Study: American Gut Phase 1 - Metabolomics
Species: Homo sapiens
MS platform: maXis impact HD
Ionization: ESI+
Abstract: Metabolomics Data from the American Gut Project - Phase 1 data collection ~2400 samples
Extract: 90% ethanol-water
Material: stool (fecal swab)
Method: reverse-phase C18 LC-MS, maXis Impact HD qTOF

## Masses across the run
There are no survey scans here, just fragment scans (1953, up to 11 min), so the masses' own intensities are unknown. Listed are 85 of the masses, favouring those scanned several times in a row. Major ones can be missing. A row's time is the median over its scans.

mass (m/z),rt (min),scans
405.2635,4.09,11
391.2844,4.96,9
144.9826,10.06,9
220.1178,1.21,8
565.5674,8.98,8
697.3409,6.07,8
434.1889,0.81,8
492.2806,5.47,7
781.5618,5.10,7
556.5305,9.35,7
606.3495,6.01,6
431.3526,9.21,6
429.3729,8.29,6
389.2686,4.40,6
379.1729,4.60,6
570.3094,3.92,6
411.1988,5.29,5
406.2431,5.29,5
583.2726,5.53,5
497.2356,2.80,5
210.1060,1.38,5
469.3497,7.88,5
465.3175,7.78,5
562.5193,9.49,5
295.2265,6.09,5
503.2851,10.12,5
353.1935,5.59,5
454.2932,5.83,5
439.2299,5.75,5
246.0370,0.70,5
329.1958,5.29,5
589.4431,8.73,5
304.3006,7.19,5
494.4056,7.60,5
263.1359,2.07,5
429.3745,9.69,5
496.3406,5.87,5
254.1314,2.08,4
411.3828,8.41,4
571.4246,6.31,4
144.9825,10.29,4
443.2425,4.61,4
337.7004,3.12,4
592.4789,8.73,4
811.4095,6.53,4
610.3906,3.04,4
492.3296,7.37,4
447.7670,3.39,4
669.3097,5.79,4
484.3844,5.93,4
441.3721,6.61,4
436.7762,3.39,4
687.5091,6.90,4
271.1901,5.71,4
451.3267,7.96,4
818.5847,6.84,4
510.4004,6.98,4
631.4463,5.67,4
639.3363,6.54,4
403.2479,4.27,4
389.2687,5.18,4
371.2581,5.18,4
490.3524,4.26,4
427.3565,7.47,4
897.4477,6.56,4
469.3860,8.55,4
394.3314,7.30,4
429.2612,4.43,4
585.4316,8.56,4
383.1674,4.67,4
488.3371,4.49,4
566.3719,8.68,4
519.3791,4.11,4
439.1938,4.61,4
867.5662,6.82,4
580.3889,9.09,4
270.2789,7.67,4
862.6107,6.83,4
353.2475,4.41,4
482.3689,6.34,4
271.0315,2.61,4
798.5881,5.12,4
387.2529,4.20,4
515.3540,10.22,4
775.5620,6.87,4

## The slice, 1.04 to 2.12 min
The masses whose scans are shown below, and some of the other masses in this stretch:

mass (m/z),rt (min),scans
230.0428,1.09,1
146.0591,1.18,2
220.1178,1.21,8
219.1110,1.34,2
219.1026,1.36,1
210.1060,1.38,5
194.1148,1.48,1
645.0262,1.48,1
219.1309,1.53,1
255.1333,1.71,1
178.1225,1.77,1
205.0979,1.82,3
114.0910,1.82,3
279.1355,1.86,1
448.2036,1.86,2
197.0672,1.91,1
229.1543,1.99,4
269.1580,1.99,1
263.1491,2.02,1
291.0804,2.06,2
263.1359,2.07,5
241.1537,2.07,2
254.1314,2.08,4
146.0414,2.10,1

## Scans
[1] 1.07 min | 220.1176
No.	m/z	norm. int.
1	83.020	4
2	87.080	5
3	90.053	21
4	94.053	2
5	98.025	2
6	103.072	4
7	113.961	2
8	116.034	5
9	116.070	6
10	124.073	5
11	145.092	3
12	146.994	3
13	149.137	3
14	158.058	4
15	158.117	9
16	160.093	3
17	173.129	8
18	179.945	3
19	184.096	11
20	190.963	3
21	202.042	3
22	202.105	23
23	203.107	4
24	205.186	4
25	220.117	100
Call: Composition C9H18NO5+; not identified further.

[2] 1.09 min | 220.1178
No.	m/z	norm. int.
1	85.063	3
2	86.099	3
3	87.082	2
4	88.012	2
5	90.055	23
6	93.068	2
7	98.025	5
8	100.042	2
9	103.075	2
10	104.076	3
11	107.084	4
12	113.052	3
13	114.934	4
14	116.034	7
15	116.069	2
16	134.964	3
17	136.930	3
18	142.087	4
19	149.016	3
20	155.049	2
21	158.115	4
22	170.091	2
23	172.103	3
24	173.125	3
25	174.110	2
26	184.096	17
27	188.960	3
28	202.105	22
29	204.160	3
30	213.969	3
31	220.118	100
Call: Composition C9H18NO5+; not identified further. This scan alone may not settle the call.

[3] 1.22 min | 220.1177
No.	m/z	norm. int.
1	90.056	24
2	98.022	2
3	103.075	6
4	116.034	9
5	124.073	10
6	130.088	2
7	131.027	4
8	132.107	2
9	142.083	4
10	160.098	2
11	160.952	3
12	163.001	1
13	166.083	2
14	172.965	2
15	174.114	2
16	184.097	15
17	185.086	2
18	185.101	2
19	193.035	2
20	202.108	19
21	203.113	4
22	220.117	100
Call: [M+H]+ of C9H17NO5, probably pantothenic acid, CC(C)(CO)C(O)C(=O)NCCC(=O)O. This scan alone may not settle the call.
Assigned peaks:
  90.056 = C3H8NO2+
  103.075 = C5H11O2+
  116.034 = C4H6NO3+
  160.098 = C7H14NO3+
  184.097 = C9H14NO3+
  202.108 = C9H16NO4+
  220.117 = C9H18NO5+ precursor
Candidates for C9H17NO5 [M+H]+, with the chance of each:
  87% pantothenic acid, CC(C)(CO)C(O)C(=O)NCCC(=O)O
  13% other

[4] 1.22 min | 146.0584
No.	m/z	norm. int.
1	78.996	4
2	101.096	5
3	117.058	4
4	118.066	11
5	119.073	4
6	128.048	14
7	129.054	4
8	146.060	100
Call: Mass differences fit H2O to 128.048. Formula: undetermined. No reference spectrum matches.

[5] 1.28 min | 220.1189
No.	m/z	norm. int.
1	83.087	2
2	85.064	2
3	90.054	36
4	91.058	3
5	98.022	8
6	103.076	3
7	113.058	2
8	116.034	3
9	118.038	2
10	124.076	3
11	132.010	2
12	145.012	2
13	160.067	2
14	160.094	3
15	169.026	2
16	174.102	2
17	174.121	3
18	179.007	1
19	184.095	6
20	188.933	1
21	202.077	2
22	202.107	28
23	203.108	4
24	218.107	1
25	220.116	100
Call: By mass alone: 174.102 C10H12N3+, 116.034 C4H6NO3+, 90.054 C3H8NO2+. Formula: undetermined. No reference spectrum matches.

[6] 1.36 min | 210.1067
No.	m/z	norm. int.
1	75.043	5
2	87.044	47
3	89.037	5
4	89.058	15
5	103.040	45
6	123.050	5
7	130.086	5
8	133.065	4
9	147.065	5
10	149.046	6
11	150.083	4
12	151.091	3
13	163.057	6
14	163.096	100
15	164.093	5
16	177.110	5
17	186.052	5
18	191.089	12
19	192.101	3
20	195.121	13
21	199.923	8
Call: Formula: undetermined. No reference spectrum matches.

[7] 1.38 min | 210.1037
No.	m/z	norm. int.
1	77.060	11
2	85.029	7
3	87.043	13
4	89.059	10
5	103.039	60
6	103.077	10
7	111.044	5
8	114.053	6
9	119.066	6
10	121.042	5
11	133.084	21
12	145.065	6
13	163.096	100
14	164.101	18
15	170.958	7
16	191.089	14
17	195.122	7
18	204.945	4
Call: Formula: undetermined. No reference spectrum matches.

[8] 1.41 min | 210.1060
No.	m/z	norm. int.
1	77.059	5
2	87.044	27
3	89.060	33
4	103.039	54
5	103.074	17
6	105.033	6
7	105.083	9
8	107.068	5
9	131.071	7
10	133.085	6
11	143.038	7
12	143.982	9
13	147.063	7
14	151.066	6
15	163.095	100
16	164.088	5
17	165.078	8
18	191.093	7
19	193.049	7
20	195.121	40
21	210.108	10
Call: Formula: undetermined. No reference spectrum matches.

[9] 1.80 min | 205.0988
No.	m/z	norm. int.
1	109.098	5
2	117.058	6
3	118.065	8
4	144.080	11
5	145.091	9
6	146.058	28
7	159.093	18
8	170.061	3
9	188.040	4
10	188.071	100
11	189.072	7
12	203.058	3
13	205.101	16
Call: Mass differences fit NH3 to 188.071, CH2O2 to 159.093. Formula: undetermined. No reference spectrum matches.

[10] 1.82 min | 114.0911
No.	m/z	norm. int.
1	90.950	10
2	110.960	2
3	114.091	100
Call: Composition C6H12NO+; not identified further. This scan alone may not settle the call.

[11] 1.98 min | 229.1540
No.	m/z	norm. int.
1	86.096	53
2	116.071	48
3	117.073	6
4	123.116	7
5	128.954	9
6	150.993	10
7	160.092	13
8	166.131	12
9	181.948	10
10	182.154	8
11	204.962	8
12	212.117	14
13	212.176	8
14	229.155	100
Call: Ion C11H21N2O3+, likely [M+H]+ of C11H20N2O3; structure open. This scan alone may not settle the call.
Assigned peaks:
  86.096 = C5H12N+
  116.071 = C5H10NO2+
  123.116 = C9H15+
  229.155 = C11H21N2O3+ precursor
Candidates for C11H20N2O3 [M+H]+, with the chance of each:
  9% H-Ile-Pro-OH, CCC(C)C(N)C(=O)N1CCCC1C(=O)O
  7% Leucylproline, CC(C)CC(N)C(=O)N1CCCC1C(=O)O
  84% other

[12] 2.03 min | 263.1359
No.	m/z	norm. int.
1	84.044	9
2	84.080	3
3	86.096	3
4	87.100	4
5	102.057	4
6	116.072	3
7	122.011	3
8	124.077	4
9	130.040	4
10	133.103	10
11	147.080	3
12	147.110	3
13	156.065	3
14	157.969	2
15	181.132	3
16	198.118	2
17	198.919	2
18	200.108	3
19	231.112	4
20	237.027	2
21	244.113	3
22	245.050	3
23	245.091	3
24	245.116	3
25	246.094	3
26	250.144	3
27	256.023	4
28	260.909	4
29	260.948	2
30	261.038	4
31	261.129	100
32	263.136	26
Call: Tentative composition C12H20N2NaO3+. This ion alone may not settle the call.

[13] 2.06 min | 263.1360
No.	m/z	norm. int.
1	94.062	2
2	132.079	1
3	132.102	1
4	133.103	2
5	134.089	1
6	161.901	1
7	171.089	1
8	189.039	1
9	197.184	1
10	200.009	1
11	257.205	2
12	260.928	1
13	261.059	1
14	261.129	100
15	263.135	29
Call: Tentative composition C12H20N2NaO3+. This ion alone may not settle the call.

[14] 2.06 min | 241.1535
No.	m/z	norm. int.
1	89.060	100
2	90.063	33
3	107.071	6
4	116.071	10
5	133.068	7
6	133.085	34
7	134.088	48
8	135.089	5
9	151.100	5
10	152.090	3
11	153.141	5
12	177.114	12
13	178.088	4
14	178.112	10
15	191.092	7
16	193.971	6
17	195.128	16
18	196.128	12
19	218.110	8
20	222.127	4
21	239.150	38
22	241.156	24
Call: Tentative composition C12H21N2O3+. This scan alone may not settle the call.

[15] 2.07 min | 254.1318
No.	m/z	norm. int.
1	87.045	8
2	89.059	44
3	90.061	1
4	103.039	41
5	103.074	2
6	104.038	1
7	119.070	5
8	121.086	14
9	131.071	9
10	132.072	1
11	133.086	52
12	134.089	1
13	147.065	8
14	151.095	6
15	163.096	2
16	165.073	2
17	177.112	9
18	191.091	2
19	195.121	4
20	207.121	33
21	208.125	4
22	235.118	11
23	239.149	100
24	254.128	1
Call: Formula: undetermined. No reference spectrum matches.

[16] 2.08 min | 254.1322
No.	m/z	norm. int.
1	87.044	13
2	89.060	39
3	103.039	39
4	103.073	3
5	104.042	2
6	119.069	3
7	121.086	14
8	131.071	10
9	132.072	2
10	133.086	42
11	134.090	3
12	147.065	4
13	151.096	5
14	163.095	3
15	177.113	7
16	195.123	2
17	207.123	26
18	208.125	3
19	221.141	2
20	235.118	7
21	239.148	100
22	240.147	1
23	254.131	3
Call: Formula: undetermined. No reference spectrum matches.

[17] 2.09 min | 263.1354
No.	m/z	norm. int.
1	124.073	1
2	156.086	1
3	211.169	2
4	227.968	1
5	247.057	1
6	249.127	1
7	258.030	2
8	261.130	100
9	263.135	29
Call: Tentative composition C12H20N2NaO3+. This ion alone may not settle the call.

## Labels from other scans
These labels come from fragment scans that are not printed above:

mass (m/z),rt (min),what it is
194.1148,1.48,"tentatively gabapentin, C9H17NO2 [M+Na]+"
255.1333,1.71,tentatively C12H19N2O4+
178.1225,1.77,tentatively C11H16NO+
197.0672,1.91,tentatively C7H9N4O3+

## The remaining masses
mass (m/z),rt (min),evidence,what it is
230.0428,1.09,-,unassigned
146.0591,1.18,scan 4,unassigned
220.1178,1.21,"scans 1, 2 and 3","likely pantothenic acid, C9H17NO5 [M+H]+"
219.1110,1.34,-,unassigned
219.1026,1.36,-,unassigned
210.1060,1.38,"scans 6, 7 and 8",unassigned
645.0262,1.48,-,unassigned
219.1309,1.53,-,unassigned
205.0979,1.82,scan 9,unassigned
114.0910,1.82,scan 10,probably C6H12NO+
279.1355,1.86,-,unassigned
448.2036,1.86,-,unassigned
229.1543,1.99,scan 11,probably C11H20N2O3 [M+H]+
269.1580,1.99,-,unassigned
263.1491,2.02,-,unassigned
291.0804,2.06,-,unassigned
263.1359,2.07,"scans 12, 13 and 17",tentatively C12H20N2NaO3+
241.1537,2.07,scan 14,tentatively C12H21N2O3+
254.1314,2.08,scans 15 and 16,unassigned
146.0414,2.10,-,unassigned